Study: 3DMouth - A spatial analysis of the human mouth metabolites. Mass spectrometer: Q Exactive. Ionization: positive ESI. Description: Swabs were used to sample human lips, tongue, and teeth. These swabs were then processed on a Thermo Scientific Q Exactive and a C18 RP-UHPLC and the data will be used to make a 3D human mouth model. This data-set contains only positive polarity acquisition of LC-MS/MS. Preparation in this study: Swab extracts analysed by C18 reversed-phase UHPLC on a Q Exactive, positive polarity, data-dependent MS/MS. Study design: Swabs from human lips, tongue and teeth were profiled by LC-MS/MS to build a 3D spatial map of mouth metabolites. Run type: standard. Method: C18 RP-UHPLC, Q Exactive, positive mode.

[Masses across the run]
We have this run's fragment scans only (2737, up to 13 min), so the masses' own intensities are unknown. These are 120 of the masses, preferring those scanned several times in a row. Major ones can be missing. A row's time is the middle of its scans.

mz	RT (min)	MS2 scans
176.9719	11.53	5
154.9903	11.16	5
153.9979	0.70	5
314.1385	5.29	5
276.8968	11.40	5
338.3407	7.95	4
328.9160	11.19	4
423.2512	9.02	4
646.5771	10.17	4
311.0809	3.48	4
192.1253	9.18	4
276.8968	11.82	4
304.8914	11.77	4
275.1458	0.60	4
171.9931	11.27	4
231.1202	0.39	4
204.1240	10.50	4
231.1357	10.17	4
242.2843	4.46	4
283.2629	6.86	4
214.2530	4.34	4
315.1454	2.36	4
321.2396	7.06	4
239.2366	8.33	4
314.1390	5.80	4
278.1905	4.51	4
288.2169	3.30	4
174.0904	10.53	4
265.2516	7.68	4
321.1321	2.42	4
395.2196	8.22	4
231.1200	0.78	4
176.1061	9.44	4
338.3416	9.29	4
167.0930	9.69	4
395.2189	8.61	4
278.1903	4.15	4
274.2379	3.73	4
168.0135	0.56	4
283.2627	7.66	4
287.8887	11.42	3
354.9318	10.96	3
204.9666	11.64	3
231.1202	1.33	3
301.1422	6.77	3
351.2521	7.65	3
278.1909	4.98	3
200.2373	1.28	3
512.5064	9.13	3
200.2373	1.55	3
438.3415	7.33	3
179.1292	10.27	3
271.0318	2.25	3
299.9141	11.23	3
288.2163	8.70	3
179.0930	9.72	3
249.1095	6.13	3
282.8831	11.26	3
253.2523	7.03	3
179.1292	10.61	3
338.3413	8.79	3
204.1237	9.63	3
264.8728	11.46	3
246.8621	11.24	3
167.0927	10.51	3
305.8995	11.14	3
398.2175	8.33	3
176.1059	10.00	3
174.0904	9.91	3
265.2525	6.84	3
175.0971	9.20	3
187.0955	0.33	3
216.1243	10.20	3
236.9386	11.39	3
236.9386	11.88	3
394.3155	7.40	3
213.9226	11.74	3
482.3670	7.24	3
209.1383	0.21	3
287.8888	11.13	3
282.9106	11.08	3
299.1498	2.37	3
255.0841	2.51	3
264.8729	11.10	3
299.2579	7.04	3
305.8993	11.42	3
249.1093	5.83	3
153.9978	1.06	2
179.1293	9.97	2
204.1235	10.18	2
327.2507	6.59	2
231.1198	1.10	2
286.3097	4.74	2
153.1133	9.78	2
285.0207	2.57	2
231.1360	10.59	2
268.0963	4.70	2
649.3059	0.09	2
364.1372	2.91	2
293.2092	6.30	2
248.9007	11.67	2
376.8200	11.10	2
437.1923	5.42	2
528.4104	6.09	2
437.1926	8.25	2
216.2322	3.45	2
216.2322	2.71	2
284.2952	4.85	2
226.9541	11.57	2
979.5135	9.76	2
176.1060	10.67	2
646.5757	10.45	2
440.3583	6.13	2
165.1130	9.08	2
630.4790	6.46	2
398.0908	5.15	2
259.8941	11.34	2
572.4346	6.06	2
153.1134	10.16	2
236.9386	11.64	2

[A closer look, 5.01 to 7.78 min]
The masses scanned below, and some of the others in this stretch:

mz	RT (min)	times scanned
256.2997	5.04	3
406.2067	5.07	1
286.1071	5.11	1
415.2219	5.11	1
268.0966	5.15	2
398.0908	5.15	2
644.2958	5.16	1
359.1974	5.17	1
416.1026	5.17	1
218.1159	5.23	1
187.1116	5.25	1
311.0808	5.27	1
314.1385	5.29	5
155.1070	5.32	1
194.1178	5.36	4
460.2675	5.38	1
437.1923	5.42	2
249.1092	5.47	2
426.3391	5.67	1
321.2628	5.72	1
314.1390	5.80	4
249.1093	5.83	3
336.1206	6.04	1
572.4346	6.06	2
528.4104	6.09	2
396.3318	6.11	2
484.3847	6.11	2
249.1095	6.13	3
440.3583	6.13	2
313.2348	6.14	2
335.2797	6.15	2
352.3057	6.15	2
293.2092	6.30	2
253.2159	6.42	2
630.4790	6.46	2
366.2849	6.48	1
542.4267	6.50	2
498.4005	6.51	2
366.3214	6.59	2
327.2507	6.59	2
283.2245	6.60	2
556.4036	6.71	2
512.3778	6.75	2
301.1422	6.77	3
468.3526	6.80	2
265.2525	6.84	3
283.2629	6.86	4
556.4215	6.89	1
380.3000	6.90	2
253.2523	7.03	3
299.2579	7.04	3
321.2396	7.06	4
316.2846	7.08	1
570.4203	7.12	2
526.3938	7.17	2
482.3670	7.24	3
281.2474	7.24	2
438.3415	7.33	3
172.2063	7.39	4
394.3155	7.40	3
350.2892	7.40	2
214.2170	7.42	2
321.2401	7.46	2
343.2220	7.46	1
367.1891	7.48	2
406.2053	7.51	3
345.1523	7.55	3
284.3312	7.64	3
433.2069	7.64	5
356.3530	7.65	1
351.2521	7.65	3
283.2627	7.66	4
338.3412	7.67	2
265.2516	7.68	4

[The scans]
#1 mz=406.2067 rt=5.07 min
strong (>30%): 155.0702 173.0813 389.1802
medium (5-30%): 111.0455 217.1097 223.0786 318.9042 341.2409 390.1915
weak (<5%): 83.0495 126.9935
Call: [M+NH4]+ of C18H28O9; a weak lead is 1,4,7,14,17-pentaoxacyclotricosane-8,13,18,23-tetrone, O=C1CCCCC(=O)OCCOC(=O)CCCCC(=O)OCCOCCO1 or something close to it. Likely class: Carboxylic acids and derivatives.
Candidates for C18H28O9 [M+NH4]+, with the chance of each:
- 1,4,7,14,17-pentaoxacyclotricosane-8,13,18,23-tetrone, O=C1CCCCC(=O)OCCOC(=O)CCCCC(=O)OCCOCCO1 (38%)
- none of these (62%)
Peak assignments:
- 83.0495 = C5H7O+
- 111.0455 = C6H7O2+
- 155.0702 = C8H11O3+
- 173.0813 = C8H13O4+
- 217.1097 = C10H17O5+ loss of C8H15NO4
- 223.0786 = C15H11O2+
- 389.1802 = C18H29O9+ loss of NH3

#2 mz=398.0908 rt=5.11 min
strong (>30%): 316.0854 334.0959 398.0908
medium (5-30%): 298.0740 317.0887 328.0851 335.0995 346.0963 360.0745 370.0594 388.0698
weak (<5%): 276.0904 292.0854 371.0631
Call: Neutral losses: C2H4 to 370.0594. Candidate ion formulas, none certain: C18H16ClF3N3O2+, score 0.16.

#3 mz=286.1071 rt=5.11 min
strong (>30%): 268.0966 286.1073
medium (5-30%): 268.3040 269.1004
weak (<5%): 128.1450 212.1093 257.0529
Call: Likely Coumarin 343, O=C(O)c1cc2cc3c4c(c2oc1=O)CCCN4CCC3 (C16H15NO4, [M+H]+). Likely class: Coumarins and derivatives. A better scan would help confirm this.
Candidates for C16H15NO4 [M+H]+, with the chance of each:
- Coumarin 343, O=C(O)c1cc2cc3c4c(c2oc1=O)CCCN4CCC3 (71%)
- none of these (29%)
Peak assignments:
- 268.0966 = C16H14NO3+ loss of H2O
- 286.1073 = C16H16NO4+ precursor

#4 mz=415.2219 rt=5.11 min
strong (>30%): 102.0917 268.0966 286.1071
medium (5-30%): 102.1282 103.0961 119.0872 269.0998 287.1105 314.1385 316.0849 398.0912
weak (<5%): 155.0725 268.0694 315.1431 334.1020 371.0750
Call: Fragments with one fitting formula: 119.0872 C9H11+, 102.1282 C6H16N+.

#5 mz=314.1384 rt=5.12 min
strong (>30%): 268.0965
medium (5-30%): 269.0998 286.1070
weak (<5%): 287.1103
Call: Best structure, with high confidence: Coumarin 314, CCOC(=O)c1cc2cc3c4c(c2oc1=O)CCCN4CCC3 (C18H19NO4, [M+H]+). Likely class: Coumarins and derivatives.
Candidates for C18H19NO4 [M+H]+, with the chance of each:
- Coumarin 314, CCOC(=O)c1cc2cc3c4c(c2oc1=O)CCCN4CCC3 (93%)
- none of these (7%)
Peak assignments:
- 268.0965 = C16H14NO3+ loss of C2H6O
- 286.1070 = C16H16NO4+ loss of C2H4

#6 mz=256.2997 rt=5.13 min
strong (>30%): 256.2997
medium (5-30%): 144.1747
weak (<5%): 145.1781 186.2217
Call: Ion formula C17H38N+; adduct and structure open. Likely class: Organonitrogen compounds.
Peak assignments:
- 144.1747 = C9H22N+ loss of C8H16
- 186.2217 = C12H28N+ loss of C5H10
- 256.2997 = C17H38N+ precursor

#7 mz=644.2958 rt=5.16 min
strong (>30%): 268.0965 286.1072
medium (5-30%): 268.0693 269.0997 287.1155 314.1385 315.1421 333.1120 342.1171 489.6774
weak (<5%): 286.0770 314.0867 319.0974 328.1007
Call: [2M+NH4]+ of C18H19NO4; best candidate, uncertain: Coumarin 314, CCOC(=O)c1cc2cc3c4c(c2oc1=O)CCCN4CCC3. This ion alone may not settle the call.
Peak assignments:
- 287.1155 = C13H19O7+
- 319.0974 = C20H15O4+

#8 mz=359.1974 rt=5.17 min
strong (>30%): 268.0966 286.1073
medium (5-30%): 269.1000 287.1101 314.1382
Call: Best ion formula, uncertain: C20H27N2O4+. Much of the strong signal is not assigned to this ion.

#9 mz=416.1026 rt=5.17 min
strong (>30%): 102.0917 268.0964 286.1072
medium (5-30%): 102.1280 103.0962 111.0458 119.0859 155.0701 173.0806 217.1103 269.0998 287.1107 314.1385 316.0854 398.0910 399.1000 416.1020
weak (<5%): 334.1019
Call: Neutral losses: H2O to 398.0910. Fragments with one fitting formula: 111.0458 C6H7O2+, 102.1280 C6H16N+. Candidate ion formulas, none certain: C19H24Cl2NO5+, score 0.08.

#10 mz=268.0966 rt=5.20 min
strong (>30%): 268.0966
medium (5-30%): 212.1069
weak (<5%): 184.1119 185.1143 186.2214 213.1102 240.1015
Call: Ion formula C16H14NO3+; adduct and structure open. Likely class: Coumarins and derivatives.
Peak assignments:
- 184.1119 = C13H14N+ loss of C3O3
- 212.1069 = C14H14NO+ loss of C2O2
- 240.1015 = C15H14NO2+ loss of CO
- 268.0966 = C16H14NO3+ precursor

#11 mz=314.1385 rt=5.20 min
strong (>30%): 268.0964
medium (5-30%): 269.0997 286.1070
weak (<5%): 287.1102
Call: Best structure, with high confidence: Coumarin 314, CCOC(=O)c1cc2cc3c4c(c2oc1=O)CCCN4CCC3 (C18H19NO4, [M+H]+). Likely class: Coumarins and derivatives.
Candidates for C18H19NO4 [M+H]+, with the chance of each:
- Coumarin 314, CCOC(=O)c1cc2cc3c4c(c2oc1=O)CCCN4CCC3 (94%)
- none of these (6%)
Peak assignments:
- 268.0964 = C16H14NO3+ loss of C2H6O
- 286.1070 = C16H16NO4+ loss of C2H4

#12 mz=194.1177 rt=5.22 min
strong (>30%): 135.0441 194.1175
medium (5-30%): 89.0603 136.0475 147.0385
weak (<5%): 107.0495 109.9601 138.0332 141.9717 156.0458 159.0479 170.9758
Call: Ion formula C11H16NO2+; adduct and structure open.
Peak assignments:
- 107.0495 = C7H7O+ loss of C4H9NO
- 135.0441 = C8H7O2+ loss of C3H9N
- 194.1175 = C11H16NO2+ precursor

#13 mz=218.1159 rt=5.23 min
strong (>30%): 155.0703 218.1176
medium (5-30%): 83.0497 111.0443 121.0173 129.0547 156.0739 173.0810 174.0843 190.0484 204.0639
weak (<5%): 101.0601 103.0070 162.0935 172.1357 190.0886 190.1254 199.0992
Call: No annotation.

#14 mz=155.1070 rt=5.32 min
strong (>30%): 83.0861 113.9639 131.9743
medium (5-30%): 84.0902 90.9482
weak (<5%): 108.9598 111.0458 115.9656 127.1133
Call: Ion formula C9H15O2+; adduct and structure open.

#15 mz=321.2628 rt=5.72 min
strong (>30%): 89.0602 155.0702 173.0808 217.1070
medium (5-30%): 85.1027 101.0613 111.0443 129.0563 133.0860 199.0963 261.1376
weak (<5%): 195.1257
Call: Ion formula C17H37O5+; adduct and structure open.

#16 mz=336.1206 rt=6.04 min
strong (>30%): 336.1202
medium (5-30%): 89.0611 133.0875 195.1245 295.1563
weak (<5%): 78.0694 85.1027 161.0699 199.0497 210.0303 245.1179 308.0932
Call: [M+Na]+ of C18H19NO4; best candidate, uncertain: Coumarin 314, CCOC(=O)c1cc2cc3c4c(c2oc1=O)CCCN4CCC3.
Candidates for C18H19NO4 [M+Na]+, with the chance of each:
- Coumarin 314, CCOC(=O)c1cc2cc3c4c(c2oc1=O)CCCN4CCC3 (64%)
- none of these (36%)
Peak assignments:
- 85.1027 = C6H13+
- 308.0932 = C16H15NNaO4+ loss of C2H4
- 336.1202 = C18H19NNaO4+ precursor

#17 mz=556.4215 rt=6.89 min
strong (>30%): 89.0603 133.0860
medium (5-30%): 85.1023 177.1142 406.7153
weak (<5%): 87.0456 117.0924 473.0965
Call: Best ion formula, uncertain: C31H58NO7+.
Peak assignments:
- 85.1023 = C6H13+
- 87.0456 = C4H7O2+
- 117.0924 = C6H13O2+

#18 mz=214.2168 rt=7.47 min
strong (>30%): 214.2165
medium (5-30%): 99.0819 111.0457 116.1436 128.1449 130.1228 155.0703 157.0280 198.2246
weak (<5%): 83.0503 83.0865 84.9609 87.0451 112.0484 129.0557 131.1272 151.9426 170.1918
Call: Likely formula C13H27NO ([M+H]+, ion C13H28NO+). A better scan would help confirm this.
Peak assignments:
- 83.0503 = C5H7O+
- 83.0865 = C6H11+ loss of C7H17NO
- 99.0819 = C6H11O+ loss of C7H17N
- 116.1436 = C7H18N+ loss of C6H10O
- 128.1449 = C8H18N+ loss of C5H10O
- 130.1228 = C7H16NO+ loss of C6H12
- 170.1918 = C11H24N+ loss of C2H4O
- 214.2165 = C13H28NO+ precursor

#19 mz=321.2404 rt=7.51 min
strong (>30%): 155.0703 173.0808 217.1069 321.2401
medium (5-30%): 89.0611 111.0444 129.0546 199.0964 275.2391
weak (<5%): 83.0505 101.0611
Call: Best ion formula, uncertain: C18H34NaO3+. A better scan would help confirm this. Much of the strong signal is not assigned to this ion.

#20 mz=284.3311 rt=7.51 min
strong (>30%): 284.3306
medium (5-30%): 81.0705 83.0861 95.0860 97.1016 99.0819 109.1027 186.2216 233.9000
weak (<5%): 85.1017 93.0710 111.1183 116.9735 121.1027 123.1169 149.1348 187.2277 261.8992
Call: Candidate ion formulas, none certain: C19H42N+, score 0.58. If C19H42N+: fragment formulas: 186.2216 C12H28N+, 111.1183 C8H15+, 97.1016 C7H13+, 85.1017 C6H13+, 83.0861 C6H11+.

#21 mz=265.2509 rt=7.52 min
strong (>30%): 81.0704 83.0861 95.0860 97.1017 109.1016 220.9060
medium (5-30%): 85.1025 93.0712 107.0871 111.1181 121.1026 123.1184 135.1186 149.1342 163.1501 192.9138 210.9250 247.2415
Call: Neutral losses: H2O to 247.2415. Fragments with one fitting formula: 97.1017 C7H13+, 95.0860 C7H11+, 85.1025 C6H13+, 83.0861 C6H11+, 81.0704 C6H9+.

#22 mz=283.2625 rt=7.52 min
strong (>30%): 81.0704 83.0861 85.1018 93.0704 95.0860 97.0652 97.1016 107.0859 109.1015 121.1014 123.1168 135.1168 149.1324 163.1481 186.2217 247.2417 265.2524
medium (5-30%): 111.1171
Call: Best ion formula, uncertain: C18H35O2+. A better scan would help confirm this.
Peak assignments:
- 81.0704 = C6H9+
- 83.0861 = C6H11+
- 85.1018 = C6H13+ loss of C12H22O2
- 93.0704 = C7H9+
- 95.0860 = C7H11+ loss of C11H24O2
- 97.0652 = C6H9O+ loss of C12H26O
- 97.1016 = C7H13+ loss of C11H22O2
- 107.0859 = C8H11+
- 109.1015 = C8H13+ loss of C10H22O2
- 111.1171 = C8H15+ loss of C10H20O2
- 121.1014 = C9H13+
- 123.1168 = C9H15+ loss of C9H20O2
- 135.1168 = C10H15+
- 149.1324 = C11H17+
- 247.2417 = C18H31+ loss of 2 H2O
- 265.2524 = C18H33O+ loss of H2O

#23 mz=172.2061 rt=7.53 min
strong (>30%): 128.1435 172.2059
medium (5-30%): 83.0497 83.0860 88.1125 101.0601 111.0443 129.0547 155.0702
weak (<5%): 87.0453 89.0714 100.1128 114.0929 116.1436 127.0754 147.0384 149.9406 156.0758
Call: Best ion formula, uncertain: C11H26N+. The call may need more than this one scan.

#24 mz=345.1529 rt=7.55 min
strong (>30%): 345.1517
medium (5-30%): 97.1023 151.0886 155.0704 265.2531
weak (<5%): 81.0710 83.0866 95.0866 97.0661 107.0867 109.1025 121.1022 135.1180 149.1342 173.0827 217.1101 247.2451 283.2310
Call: [M+Na]+ of C14H26O8; best candidate, uncertain: bis[2-(2-hydroxyethoxy)ethyl] hexanedioate, O=C(CCCCC(=O)OCCOCCO)OCCOCCO. This ion alone may not settle the call.
Peak assignments:
- 81.0710 = C6H9+
- 83.0866 = C6H11+
- 95.0866 = C7H11+
- 97.0661 = C6H9O+
- 97.1023 = C7H13+
- 107.0867 = C8H11+
- 109.1025 = C8H13+
- 121.1022 = C9H13+
- 135.1180 = C10H15+
- 149.1342 = C11H17+
- 155.0704 = C8H11O3+
- 173.0827 = C8H13O4+ loss of C6H13NaO4
- 217.1101 = C10H17O5+ loss of C4H9NaO3
- 345.1517 = C14H26NaO8+ precursor

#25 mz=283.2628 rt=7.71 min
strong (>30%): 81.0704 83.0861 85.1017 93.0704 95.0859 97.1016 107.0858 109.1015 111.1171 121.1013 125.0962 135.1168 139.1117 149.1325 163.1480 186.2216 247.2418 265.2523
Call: Best ion formula, uncertain: C18H35O2+. A better scan would help confirm this.
Peak assignments:
- 81.0704 = C6H9+
- 83.0861 = C6H11+
- 85.1017 = C6H13+ loss of C12H22O2
- 93.0704 = C7H9+
- 95.0859 = C7H11+ loss of C11H24O2
- 97.1016 = C7H13+ loss of C11H22O2
- 107.0858 = C8H11+
- 109.1015 = C8H13+ loss of C10H22O2
- 111.1171 = C8H15+ loss of C10H20O2
- 121.1013 = C9H13+
- 125.0962 = C8H13O+ loss of C10H22O
- 135.1168 = C10H15+
- 139.1117 = C9H15O+ loss of C9H20O
- 149.1325 = C11H17+
- 247.2418 = C18H31+ loss of 2 H2O
- 265.2523 = C18H33O+ loss of H2O

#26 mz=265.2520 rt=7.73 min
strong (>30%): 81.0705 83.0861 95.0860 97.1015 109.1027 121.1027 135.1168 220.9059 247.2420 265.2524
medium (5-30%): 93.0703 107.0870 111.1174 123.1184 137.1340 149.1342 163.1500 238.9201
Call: Best ion formula, uncertain: C18H33O+. A better scan would help confirm this.
Peak assignments:
- 81.0705 = C6H9+ loss of C12H24O
- 83.0861 = C6H11+ loss of C12H22O
- 93.0703 = C7H9+ loss of C11H24O
- 95.0860 = C7H11+ loss of C11H22O
- 97.1015 = C7H13+ loss of C11H20O
- 107.0870 = C8H11+ loss of C10H22O
- 109.1027 = C8H13+ loss of C10H20O
- 111.1174 = C8H15+ loss of C10H18O
- 121.1027 = C9H13+ loss of C9H20O
- 123.1184 = C9H15+ loss of C9H18O
- 135.1168 = C10H15+ loss of C8H18O
- 137.1340 = C10H17+ loss of C8H16O
- 149.1342 = C11H17+ loss of C7H16O
- 163.1500 = C12H19+ loss of C6H14O
- 247.2420 = C18H31+ loss of H2O
- 265.2524 = C18H33O+ precursor

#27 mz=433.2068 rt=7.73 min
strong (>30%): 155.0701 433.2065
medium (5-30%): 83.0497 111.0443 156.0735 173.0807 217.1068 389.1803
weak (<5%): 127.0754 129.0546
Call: [M+H]+ of C20H32O10; best candidate, uncertain: 1,4,7,14,17,20-hexaoxacyclohexacosane-8,13,21,26-tetrone, O=C1CCCCC(=O)OCCOCCOC(=O)CCCCC(=O)OCCOCCO1. Likely class: Carboxylic acids and derivatives.
Candidates for C20H32O10 [M+H]+, with the chance of each:
- 1,4,7,14,17,20-hexaoxacyclohexacosane-8,13,21,26-tetrone, O=C1CCCCC(=O)OCCOCCOC(=O)CCCCC(=O)OCCOCCO1 (67%)
- none of these (33%)
Peak assignments:
- 83.0497 = C5H7O+
- 111.0443 = C6H7O2+
- 127.0754 = C7H11O2+
- 155.0701 = C8H11O3+
- 173.0807 = C8H13O4+
- 217.1068 = C10H17O5+
- 389.1803 = C18H29O9+ loss of C2H4O
- 433.2065 = C20H33O10+ precursor

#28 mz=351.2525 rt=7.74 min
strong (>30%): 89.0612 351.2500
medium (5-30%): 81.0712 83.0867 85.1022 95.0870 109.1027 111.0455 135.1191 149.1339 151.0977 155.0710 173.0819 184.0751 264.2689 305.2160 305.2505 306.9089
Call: Best ion formula, uncertain: C19H36NaO4+. A better scan would help confirm this.
Peak assignments:
- 81.0712 = C6H9+
- 83.0867 = C6H11+
- 85.1022 = C6H13+
- 95.0870 = C7H11+
- 109.1027 = C8H13+
- 111.0455 = C6H7O2+
- 135.1191 = C10H15+
- 149.1339 = C11H17+
- 151.0977 = C6H15O4+
- 155.0710 = C8H11O3+
- 173.0819 = C8H13O4+ loss of C11H23Na
- 351.2500 = C19H36NaO4+ precursor

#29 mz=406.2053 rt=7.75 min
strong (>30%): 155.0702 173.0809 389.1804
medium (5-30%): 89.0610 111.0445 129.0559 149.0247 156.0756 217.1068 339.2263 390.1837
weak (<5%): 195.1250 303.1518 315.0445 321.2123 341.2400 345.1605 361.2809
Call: [M+NH4]+ of C18H28O9; a weak lead is 1,4,7,14,17-pentaoxacyclotricosane-8,13,18,23-tetrone, O=C1CCCCC(=O)OCCOC(=O)CCCCC(=O)OCCOCCO1 or something close to it. Likely class: Carboxylic acids and derivatives.
Candidates for C18H28O9 [M+NH4]+, with the chance of each:
- 1,4,7,14,17-pentaoxacyclotricosane-8,13,18,23-tetrone, O=C1CCCCC(=O)OCCOC(=O)CCCCC(=O)OCCOCCO1 (38%)
- none of these (62%)
Peak assignments:
- 89.0610 = C4H9O2+
- 111.0445 = C6H7O2+
- 129.0559 = C6H9O3+
- 149.0247 = C8H5O3+
- 155.0702 = C8H11O3+
- 173.0809 = C8H13O4+
- 195.1250 = C8H19O5+
- 217.1068 = C10H17O5+ loss of C8H15NO4
- 389.1804 = C18H29O9+ loss of NH3

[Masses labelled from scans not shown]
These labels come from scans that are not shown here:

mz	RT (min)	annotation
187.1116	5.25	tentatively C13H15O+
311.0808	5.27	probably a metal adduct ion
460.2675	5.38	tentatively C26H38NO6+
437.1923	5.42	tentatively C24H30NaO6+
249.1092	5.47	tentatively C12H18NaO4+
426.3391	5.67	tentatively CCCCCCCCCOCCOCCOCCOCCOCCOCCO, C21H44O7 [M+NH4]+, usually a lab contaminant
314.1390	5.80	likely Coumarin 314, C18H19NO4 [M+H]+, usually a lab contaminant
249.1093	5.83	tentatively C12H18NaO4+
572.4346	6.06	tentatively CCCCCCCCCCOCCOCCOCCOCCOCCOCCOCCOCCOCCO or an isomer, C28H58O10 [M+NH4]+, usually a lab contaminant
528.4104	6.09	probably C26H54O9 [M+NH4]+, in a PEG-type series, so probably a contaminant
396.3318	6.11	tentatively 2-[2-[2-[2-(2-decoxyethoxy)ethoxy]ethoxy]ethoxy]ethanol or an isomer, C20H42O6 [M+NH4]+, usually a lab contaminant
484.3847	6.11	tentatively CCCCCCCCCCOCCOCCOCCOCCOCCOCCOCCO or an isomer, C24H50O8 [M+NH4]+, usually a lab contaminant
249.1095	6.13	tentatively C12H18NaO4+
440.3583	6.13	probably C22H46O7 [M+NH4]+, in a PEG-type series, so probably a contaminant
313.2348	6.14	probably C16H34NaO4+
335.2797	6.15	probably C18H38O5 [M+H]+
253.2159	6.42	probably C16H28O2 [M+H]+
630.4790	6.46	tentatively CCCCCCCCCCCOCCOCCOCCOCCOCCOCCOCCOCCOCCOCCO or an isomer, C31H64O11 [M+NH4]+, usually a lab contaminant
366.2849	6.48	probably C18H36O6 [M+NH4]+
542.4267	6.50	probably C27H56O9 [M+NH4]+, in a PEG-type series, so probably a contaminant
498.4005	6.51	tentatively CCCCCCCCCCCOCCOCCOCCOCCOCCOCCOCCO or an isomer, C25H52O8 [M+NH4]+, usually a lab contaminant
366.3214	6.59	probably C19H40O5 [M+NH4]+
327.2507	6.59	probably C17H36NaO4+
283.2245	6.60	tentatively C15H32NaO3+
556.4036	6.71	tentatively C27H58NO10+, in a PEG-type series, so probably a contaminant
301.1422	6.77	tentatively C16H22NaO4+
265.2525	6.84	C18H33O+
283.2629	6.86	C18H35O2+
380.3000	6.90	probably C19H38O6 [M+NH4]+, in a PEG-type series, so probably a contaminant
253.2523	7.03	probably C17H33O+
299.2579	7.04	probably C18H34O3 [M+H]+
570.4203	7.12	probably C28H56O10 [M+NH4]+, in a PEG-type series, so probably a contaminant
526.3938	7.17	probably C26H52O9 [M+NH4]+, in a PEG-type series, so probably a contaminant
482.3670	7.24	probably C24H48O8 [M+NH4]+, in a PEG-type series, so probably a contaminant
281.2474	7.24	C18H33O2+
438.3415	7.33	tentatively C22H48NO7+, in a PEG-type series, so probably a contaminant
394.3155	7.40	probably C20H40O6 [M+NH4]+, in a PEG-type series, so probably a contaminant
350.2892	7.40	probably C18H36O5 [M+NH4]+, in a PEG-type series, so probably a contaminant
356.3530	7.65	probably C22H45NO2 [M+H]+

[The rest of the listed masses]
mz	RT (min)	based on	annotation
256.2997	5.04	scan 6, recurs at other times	C17H38N+ (perhaps background, or a peak's tail)
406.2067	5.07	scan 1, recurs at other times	tentatively 1,4,7,14,17-pentaoxacyclotricosane-8,13,18,23-tetrone or an isomer, C18H28O9 [M+NH4]+, usually a lab contaminant (perhaps background, or a peak's tail)
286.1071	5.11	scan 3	likely Coumarin 343, C16H15NO4 [M+H]+, usually a lab contaminant
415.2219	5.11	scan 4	unlabelled
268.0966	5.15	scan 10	C16H14NO3+
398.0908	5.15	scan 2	unlabelled
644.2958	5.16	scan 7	tentatively Coumarin 314, C18H19NO4 [2M+NH4]+, usually a lab contaminant
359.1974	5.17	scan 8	tentatively C20H27N2O4+ (the spectrum may be mixed)
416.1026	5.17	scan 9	unlabelled
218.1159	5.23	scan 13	unlabelled
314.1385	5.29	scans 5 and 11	Coumarin 314, C18H19NO4 [M+H]+, usually a lab contaminant
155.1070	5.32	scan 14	probably C9H15O2+
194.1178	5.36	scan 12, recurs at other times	C11H16NO2+ (perhaps background, or a peak's tail)
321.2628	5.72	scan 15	probably C17H37O5+
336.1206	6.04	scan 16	tentatively Coumarin 314, C18H19NO4 [M+Na]+, usually a lab contaminant
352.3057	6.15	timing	probably [M+NH4]+ of the molecule that gives 335.2797 (C18H38O5)
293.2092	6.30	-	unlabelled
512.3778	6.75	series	likely an ethoxylated polymer, in a series with steps of C2H4O
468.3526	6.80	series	likely an ethoxylated polymer, in a series with steps of C2H4O
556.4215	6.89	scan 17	tentatively C31H58NO7+
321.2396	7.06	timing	probably [M+Na]+ of the molecule that gives 299.2579 (C18H34O3)
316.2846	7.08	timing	probably [M+NH4]+ of the molecule that gives 299.2579 (C18H34O3)
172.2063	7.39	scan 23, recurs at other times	tentatively C11H26N+ (perhaps background, or a peak's tail)
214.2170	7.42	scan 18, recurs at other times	probably C13H27NO [M+H]+ (perhaps background, or a peak's tail)
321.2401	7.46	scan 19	tentatively C18H34NaO3+ (the spectrum may be mixed)
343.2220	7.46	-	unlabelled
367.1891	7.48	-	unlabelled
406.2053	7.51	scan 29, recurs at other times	tentatively 1,4,7,14,17-pentaoxacyclotricosane-8,13,18,23-tetrone or an isomer, C18H28O9 [M+NH4]+, usually a lab contaminant (perhaps background, or a peak's tail)
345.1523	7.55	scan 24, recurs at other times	tentatively bis[2-(2-hydroxyethoxy)ethyl] hexanedioate, C14H26O8 [M+Na]+, usually a lab contaminant (perhaps background, or a peak's tail)
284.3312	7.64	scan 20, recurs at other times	unlabelled (perhaps background, or a peak's tail)
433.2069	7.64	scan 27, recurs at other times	tentatively 1,4,7,14,17,20-hexaoxacyclohexacosane-8,13,21,26-tetrone, C20H32O10 [M+H]+, usually a lab contaminant (perhaps background, or a peak's tail)
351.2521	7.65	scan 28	tentatively C19H36NaO4+
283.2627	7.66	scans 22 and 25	tentatively C18H35O2+
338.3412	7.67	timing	probably [M+H-H2O]+ of the molecule that gives 356.3530 (C22H45NO2)
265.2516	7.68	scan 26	tentatively C18H33O+

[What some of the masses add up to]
- At 6.15 min, 2 masses probably come from one molecule, C18H38O5: 335.2797 [M+H]+ and 352.3057 [M+NH4]+.
- At 7.04 min, 3 masses probably come from one molecule, C18H34O3: 299.2579 [M+H]+, 321.2396 [M+Na]+ and 316.2846 [M+NH4]+.
- At 7.65 min, 2 masses probably come from one molecule, C22H45NO2: 356.3530 [M+H]+ and 338.3412 [M+H-H2O]+.